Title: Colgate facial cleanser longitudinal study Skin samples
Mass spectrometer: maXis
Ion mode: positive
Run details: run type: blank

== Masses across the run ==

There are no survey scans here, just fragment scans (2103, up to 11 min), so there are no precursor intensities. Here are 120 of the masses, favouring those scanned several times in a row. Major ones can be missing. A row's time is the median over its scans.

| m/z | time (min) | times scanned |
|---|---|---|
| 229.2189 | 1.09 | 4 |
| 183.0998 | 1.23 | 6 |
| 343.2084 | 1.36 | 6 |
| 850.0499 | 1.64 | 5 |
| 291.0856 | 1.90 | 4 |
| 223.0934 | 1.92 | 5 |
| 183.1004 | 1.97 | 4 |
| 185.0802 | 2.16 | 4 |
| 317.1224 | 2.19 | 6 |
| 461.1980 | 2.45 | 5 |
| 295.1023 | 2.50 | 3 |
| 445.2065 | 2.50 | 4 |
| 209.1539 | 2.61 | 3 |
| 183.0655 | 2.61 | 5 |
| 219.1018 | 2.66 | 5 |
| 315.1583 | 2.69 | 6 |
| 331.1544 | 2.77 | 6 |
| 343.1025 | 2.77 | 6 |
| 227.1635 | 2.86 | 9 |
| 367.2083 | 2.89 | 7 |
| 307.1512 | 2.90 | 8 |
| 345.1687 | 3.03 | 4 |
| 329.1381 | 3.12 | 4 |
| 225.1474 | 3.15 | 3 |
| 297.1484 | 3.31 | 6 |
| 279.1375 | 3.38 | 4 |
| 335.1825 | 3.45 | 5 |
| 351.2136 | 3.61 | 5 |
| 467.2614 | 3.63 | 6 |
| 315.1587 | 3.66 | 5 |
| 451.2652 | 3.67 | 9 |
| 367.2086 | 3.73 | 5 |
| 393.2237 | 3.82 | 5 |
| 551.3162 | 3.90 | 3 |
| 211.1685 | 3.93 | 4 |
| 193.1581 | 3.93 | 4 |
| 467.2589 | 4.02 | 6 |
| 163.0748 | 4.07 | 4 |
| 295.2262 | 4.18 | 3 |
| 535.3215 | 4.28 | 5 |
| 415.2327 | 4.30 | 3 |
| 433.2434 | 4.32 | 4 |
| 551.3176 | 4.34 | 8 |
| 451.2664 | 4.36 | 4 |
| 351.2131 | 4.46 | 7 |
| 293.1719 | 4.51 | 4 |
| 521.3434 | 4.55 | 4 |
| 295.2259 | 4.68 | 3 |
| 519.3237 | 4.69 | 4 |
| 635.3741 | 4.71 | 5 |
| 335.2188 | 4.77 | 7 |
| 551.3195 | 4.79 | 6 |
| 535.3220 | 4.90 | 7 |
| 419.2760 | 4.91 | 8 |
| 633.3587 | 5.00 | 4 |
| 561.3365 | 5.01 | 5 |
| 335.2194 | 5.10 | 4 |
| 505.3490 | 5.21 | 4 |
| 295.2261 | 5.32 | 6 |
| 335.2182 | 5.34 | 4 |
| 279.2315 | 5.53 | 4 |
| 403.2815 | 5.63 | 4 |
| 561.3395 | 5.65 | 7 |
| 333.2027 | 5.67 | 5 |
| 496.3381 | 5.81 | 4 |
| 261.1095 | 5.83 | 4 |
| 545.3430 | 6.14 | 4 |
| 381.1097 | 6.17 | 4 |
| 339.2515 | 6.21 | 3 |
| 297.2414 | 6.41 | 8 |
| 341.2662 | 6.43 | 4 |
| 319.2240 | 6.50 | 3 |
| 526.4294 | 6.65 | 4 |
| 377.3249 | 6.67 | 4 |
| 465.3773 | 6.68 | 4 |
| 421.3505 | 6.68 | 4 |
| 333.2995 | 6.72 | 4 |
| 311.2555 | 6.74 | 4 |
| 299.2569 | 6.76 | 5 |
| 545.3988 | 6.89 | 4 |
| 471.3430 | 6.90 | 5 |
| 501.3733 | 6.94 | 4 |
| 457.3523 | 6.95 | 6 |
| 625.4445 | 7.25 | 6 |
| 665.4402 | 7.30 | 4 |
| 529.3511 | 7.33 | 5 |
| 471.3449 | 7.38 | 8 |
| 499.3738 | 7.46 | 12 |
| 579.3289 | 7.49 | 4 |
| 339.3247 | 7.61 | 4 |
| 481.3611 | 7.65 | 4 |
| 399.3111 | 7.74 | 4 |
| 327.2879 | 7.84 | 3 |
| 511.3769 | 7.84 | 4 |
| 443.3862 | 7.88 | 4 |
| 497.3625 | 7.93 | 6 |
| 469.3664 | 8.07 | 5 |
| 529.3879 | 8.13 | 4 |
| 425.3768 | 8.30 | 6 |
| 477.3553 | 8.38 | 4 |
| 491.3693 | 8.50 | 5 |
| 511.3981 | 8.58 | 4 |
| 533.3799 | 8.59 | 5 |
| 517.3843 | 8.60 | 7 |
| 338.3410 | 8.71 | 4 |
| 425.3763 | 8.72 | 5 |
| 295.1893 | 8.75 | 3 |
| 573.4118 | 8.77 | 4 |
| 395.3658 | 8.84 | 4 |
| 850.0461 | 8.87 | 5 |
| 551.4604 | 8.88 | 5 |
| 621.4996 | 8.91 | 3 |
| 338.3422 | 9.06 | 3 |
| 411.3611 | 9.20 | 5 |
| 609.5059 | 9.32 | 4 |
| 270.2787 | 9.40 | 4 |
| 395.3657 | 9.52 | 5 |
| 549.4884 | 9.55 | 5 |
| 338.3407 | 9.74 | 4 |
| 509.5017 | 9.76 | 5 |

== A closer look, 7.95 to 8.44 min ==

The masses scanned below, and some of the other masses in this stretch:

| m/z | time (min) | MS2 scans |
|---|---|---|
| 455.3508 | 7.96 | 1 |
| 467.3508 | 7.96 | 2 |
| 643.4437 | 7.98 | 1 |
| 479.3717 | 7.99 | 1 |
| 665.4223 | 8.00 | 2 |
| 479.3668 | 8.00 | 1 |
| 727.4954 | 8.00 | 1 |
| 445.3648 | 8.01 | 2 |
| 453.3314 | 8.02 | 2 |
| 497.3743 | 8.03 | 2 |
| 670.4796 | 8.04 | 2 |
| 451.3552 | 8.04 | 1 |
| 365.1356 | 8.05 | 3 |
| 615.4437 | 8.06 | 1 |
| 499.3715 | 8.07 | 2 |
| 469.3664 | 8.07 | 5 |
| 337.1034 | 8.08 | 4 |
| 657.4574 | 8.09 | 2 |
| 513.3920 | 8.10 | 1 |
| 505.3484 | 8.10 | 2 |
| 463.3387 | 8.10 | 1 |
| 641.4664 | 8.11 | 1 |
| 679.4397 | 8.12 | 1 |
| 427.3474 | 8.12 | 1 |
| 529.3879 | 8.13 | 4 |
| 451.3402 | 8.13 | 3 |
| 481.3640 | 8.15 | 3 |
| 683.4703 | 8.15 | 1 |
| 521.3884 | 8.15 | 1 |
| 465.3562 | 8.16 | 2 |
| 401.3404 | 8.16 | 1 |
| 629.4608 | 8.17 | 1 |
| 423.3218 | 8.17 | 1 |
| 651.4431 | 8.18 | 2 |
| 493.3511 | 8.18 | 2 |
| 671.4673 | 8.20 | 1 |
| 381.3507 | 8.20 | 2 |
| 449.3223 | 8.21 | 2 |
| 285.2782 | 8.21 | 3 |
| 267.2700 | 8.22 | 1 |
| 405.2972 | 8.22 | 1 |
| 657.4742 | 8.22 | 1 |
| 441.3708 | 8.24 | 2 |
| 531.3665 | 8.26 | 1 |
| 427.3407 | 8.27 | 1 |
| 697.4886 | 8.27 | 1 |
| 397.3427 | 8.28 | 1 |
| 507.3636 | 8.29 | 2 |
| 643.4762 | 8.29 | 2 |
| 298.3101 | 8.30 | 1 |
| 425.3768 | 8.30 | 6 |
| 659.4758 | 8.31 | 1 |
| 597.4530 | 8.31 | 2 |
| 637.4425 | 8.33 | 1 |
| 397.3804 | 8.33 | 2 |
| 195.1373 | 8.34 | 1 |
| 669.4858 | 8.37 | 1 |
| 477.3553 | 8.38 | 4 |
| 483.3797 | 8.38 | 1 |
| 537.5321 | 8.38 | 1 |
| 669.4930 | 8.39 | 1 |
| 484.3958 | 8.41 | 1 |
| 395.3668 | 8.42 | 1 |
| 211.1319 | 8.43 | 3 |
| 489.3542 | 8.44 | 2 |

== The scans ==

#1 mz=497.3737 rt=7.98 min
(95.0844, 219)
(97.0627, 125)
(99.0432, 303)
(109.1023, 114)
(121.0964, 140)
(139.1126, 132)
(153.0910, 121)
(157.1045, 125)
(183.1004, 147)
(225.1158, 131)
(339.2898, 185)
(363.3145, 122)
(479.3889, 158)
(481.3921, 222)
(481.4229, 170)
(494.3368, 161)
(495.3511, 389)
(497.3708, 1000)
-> Small ions: 139.1126 C9H15O+, 121.0964 C4H13N2O2+, 109.1023 C8H13+. No formula scored well. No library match.

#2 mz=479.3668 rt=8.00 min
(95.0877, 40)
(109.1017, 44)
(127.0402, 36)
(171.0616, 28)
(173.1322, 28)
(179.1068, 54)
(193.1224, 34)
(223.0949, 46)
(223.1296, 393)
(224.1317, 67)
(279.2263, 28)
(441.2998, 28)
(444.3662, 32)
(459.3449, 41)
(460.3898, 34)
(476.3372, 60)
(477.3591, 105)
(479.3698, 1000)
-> Small ions: 173.1322 C13H17+, 109.1017 C8H13+. Candidate ion formulas, none certain: C24H51N2O7+, score 0.12. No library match.

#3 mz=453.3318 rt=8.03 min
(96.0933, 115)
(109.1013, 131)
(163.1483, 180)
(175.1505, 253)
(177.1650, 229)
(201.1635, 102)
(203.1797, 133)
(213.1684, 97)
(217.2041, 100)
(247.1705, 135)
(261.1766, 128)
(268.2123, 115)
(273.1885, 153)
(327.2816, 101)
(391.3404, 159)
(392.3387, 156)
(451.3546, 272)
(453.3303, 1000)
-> Small ions: 163.1483 C12H19+, 109.1013 C8H13+. No formula scored well. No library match.

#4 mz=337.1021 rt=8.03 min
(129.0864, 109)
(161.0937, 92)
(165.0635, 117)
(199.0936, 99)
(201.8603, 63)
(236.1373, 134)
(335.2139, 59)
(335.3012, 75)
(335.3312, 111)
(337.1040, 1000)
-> Ion formula probably C18H18NaO5+. This scan alone may not settle the call.

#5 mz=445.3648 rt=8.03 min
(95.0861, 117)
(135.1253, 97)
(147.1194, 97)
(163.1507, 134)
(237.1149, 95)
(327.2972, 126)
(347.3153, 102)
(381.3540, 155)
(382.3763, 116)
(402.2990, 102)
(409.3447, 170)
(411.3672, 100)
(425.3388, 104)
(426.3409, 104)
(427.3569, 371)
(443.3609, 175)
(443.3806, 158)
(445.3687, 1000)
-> Losses from the precursor: H2O to 427.3569, 2 H2O to 409.3447. Ion formula probably C29H49O3+.

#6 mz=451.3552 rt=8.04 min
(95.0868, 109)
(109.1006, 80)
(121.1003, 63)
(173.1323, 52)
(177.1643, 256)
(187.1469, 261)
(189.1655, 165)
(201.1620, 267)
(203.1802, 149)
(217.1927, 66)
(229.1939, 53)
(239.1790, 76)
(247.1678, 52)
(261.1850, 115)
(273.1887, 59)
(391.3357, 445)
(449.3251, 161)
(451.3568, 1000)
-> Fragment formulas: 391.3357 C29H43+, 201.1620 C15H21+, 187.1469 C14H19+. Composition C31H47O2+; not identified further. (p = 0.95).
Candidates for C31H48O3 [M+H-H2O]+, with the chance of each: 7% methyl betulonate, C=C(C)C1CCC2(C(=O)OC)CCC3(C)C(CCC4C5(C)CCC(=O)C(C)(C)C5CCC43C)C12; 3% COC(=O)C12CCC(C)(C)CC1C1=CCC3C4(C)CC=CC(C)(C)C4CCC3(C)C1(C)CC2O; 90% none of these

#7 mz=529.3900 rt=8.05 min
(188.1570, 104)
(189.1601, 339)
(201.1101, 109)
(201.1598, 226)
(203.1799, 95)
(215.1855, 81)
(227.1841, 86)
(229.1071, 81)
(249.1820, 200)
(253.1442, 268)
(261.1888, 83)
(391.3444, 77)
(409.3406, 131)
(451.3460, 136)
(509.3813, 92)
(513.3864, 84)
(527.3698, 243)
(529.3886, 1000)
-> Losses from the precursor: C6H6 to 451.3460. Composition C33H53O5+; not identified further. This scan alone may not settle the call.

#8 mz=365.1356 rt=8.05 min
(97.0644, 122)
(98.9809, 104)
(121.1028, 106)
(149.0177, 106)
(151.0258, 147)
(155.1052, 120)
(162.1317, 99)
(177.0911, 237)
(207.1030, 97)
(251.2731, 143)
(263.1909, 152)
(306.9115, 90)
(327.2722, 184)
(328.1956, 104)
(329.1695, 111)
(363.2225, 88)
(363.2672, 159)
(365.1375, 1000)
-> Ion formula probably C20H22NaO5+. This scan alone may not settle the call.

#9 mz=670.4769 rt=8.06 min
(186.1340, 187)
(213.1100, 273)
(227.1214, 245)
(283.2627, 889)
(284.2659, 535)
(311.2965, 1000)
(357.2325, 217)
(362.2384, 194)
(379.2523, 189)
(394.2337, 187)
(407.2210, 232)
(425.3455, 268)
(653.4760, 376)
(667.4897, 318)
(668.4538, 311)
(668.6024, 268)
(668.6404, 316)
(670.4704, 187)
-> No formula scored well. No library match.

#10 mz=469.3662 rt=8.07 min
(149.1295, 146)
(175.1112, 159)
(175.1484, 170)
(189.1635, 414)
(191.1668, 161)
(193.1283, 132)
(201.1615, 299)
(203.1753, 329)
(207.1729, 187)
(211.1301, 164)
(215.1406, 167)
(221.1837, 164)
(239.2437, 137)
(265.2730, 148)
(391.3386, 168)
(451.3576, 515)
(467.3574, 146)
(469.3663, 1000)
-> Losses from the precursor: H2O to 451.3576. Assigned product ions: 451.3576 C31H47O2+, 189.1635 C14H21+. Composition C31H49O3+; not identified further.

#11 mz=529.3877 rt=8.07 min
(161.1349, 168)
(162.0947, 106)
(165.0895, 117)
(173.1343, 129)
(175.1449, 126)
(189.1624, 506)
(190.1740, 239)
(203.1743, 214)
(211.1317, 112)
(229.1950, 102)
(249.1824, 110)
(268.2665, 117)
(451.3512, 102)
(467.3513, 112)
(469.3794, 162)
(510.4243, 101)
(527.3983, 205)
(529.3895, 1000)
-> Fragment formulas: 467.3513 C31H47O3+, 249.1824 C16H25O2+, 229.1950 C17H25+, 211.1317 C12H19O3+, 189.1624 C14H21+, 165.0895 C10H13O2+. Ion formula probably C33H53O5+.

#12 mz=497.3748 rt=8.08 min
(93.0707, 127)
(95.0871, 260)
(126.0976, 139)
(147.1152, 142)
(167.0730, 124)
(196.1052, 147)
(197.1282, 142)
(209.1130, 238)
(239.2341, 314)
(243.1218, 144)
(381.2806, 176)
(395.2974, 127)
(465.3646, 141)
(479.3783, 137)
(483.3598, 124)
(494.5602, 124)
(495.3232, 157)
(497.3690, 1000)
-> Small ions: 93.0707 C7H9+. No formula scored well. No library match.

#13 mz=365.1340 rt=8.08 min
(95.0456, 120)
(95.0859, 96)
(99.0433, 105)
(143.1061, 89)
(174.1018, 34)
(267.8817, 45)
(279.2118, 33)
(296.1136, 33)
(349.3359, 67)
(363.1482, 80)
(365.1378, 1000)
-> Ion formula probably C20H22NaO5+. This scan alone may not settle the call. (p = 0.62).
Candidates for C20H22O5 [M+Na]+, with the chance of each: 15% Di(propylene glycol) dibenzoate, CC(COCC(C)OC(=O)c1ccccc1)OC(=O)c1ccccc1; 3% 2-(2-benzoyloxypropoxy)propyl benzoate, CC(COC(=O)c1ccccc1)OCC(C)OC(=O)c1ccccc1; 82% none of these

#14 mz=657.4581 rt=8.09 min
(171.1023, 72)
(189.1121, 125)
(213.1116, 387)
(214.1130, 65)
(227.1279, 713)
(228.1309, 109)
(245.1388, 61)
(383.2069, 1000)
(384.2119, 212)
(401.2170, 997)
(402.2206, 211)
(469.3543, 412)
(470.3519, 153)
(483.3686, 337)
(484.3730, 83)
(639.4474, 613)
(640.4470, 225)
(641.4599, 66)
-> Losses from the precursor: H2O to 639.4474. Fragment formulas: 401.2170 C20H33O8+, 383.2069 C20H31O7+. Ion formula probably C36H65O10+.

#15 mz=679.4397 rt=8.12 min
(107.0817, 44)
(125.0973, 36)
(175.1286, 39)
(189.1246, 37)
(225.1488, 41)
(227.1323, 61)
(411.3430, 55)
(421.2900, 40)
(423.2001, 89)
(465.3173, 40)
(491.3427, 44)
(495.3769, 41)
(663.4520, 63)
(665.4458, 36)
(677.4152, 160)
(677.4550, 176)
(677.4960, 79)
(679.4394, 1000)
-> Ion formula probably C36H64NaO10+. Another ion of the same compound would help confirm this.

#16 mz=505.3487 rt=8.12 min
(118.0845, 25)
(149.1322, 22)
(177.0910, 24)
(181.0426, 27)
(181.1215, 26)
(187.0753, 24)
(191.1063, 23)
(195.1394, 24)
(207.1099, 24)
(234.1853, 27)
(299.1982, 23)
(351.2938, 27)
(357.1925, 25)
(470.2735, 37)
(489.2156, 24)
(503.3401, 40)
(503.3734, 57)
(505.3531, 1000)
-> Ion formula probably C30H49O6+. This scan alone may not settle the call.

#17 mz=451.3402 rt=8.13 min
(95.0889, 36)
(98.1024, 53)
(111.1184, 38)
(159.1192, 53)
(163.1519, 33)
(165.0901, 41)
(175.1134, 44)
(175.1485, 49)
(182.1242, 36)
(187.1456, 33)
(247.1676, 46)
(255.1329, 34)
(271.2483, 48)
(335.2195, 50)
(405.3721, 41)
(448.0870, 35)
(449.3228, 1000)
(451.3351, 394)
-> Assigned ions: 335.2195 C20H31O4+, 175.1485 C13H19+. Ion formula probably C27H47O5+.

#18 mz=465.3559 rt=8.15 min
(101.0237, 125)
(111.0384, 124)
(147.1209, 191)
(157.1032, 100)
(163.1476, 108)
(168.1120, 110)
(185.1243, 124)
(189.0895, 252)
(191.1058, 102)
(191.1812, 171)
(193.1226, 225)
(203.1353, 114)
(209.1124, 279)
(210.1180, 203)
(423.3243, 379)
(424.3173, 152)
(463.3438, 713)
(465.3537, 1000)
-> Peaks explained: 193.1226 C12H17O2+, 189.0895 C12H13O2+, 101.0237 C4H5O3+. Ion formula probably C28H49O5+.

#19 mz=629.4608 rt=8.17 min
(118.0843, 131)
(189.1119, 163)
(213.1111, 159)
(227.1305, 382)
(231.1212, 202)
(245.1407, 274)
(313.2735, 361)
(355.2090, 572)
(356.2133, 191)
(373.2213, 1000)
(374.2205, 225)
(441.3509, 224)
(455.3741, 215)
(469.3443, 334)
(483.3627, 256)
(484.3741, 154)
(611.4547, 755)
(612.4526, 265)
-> No formula scored well. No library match.

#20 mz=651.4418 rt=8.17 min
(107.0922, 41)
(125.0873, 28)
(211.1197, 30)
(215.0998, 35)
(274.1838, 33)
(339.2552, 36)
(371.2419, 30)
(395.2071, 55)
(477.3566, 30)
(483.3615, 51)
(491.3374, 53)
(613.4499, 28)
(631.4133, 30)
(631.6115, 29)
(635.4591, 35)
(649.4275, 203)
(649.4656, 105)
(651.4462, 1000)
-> No formula scored well. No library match.

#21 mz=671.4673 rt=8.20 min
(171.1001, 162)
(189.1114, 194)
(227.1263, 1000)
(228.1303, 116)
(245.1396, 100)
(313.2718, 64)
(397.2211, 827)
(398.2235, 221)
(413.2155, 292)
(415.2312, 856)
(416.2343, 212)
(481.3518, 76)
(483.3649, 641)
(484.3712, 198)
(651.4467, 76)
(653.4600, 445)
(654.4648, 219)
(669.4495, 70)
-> Losses from the precursor: H2O to 653.4600. Assigned ions: 415.2312 C21H35O8+, 227.1263 C12H19O4+. Ion formula probably C37H67O10+.

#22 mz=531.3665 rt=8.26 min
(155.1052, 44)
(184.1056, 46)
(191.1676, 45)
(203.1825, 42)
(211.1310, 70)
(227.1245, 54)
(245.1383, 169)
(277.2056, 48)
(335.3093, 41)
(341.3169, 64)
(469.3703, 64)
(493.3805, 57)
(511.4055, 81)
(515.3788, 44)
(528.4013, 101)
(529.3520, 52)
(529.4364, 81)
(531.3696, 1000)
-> No formula scored well. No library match.

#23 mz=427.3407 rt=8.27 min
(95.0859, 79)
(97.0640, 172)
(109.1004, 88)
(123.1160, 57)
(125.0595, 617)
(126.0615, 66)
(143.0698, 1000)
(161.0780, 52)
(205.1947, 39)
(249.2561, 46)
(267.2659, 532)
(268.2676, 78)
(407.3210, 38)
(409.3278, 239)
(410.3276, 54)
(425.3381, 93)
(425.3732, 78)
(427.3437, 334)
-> Assigned product ions: 267.2659 C18H35O+, 143.0698 C7H11O3+, 125.0595 C7H9O2+. Ion C25H47O5+, likely [M+H]+ of C25H46O5; structure open. (p = 0.86)

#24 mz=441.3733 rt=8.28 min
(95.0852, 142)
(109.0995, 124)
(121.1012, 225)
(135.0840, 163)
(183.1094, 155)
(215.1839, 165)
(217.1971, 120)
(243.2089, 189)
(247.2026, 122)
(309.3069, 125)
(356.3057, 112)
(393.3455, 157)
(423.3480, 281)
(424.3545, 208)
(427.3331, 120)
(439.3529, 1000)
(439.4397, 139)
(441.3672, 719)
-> Small ions: 121.1012 C9H13+, 95.0852 C7H11+. Candidate ion formulas, none certain: C30H49O2+, score 0.33. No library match.

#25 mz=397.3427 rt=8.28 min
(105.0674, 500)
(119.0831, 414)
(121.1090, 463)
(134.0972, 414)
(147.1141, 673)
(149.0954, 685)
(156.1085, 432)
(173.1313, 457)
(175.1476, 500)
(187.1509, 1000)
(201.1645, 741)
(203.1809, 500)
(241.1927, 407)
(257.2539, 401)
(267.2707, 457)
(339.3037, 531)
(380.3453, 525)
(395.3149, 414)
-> Small ions: 134.0972 C9H12N+. No formula scored well. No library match.

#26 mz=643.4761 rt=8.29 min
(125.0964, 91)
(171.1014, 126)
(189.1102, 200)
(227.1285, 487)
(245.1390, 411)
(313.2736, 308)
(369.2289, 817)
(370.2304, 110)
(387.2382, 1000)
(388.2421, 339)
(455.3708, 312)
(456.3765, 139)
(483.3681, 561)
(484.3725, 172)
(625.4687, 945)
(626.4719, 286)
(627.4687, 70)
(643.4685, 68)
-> Assigned ions: 625.4687 C36H65O8+, 387.2382 C20H35O7+. Composition C36H67O9+; not identified further. (p = 0.98)

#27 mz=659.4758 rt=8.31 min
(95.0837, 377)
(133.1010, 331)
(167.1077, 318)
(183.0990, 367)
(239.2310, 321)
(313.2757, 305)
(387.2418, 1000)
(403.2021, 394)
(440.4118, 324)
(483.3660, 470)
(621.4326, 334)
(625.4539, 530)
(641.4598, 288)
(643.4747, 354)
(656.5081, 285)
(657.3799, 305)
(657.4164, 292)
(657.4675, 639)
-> Small ions: 167.1077 C10H15O2+, 133.1010 C10H13+. No formula scored well. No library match.

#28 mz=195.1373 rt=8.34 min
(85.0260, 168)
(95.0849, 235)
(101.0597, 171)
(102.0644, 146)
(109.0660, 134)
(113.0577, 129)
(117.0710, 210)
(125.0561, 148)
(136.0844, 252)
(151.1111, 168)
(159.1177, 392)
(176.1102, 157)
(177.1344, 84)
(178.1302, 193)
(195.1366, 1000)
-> Assigned ions: 159.1177 C12H15+, 117.0710 C9H9+, 95.0849 C7H11+. Ion formula probably C12H19O2+.

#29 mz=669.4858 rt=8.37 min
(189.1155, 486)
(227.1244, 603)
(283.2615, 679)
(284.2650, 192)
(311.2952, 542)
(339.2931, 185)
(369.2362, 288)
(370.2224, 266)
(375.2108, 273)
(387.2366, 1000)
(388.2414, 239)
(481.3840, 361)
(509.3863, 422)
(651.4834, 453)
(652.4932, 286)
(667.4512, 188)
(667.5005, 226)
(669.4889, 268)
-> No formula scored well. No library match.

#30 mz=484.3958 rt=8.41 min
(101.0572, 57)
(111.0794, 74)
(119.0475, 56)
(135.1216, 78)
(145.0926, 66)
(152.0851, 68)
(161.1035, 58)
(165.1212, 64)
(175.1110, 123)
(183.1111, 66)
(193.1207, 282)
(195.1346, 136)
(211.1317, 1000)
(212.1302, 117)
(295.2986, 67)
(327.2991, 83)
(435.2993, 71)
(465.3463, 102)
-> Ion formula probably C28H54NO5+. This scan alone may not settle the call. (p = 0.72)

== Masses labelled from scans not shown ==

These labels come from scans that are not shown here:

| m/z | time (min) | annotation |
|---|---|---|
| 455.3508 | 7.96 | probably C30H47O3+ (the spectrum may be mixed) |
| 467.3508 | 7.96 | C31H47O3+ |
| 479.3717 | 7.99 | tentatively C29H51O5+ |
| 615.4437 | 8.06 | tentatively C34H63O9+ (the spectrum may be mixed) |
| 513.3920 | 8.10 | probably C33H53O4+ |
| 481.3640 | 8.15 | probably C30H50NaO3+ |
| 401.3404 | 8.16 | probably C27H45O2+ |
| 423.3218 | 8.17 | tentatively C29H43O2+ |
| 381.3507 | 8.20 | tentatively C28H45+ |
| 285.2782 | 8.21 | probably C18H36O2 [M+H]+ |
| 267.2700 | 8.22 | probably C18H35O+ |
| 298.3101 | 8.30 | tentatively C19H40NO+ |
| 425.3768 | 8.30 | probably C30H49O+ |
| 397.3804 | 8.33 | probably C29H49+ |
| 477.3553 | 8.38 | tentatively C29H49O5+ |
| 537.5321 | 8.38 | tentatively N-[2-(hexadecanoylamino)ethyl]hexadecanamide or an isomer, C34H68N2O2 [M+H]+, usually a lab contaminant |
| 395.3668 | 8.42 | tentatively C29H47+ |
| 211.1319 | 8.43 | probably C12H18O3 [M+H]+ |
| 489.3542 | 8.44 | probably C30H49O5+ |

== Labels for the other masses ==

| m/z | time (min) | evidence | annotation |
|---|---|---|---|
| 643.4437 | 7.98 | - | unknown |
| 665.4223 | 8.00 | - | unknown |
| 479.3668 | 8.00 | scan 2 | unknown |
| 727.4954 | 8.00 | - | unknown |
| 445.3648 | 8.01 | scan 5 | tentatively C29H49O3+ |
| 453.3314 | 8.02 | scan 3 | unknown |
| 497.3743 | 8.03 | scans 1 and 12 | unknown |
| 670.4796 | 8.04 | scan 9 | unknown |
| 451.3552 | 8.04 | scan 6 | C31H47O2+ |
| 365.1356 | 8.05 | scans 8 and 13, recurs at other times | tentatively C20H22NaO5+ (perhaps background, or a peak's tail) |
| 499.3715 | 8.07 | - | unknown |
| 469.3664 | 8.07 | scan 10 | probably C31H49O3+ |
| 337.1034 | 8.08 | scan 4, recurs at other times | tentatively C18H18NaO5+ (perhaps background, or a peak's tail) |
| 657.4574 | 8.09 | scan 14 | tentatively C36H65O10+ |
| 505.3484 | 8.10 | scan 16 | tentatively C30H49O6+ |
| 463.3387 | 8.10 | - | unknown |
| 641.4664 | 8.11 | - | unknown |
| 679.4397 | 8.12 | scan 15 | tentatively C36H64NaO10+ |
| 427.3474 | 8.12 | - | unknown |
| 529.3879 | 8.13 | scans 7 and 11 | probably C33H53O5+ |
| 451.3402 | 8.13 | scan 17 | tentatively C27H47O5+ |
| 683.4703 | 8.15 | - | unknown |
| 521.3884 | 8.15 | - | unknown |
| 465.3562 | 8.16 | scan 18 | tentatively C28H49O5+ |
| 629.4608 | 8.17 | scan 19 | unknown |
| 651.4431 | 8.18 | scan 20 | unknown |
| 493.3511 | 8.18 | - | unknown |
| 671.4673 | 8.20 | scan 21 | tentatively C37H67O10+ |
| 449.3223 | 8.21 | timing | probably [M+Na]+ of the molecule that gives 427.3407 (C25H46O5) |
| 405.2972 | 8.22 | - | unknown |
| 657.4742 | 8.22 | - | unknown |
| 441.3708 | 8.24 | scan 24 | unknown |
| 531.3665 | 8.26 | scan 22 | unknown |
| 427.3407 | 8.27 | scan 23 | probably C25H46O5 [M+H]+ |
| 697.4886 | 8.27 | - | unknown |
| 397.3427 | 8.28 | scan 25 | unknown |
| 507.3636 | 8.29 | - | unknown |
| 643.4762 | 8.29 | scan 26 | C36H67O9+ |
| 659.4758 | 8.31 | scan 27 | unknown |
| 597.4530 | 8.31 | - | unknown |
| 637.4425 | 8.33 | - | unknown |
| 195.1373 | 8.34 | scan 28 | tentatively C12H19O2+ |
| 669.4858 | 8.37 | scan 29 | unknown |
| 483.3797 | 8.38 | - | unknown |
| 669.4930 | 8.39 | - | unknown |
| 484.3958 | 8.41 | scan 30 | tentatively C28H54NO5+ |

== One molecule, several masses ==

- At 8.27 min, 2 masses probably come from one molecule, C25H46O5: 427.3407 [M+H]+ and 449.3223 [M+Na]+.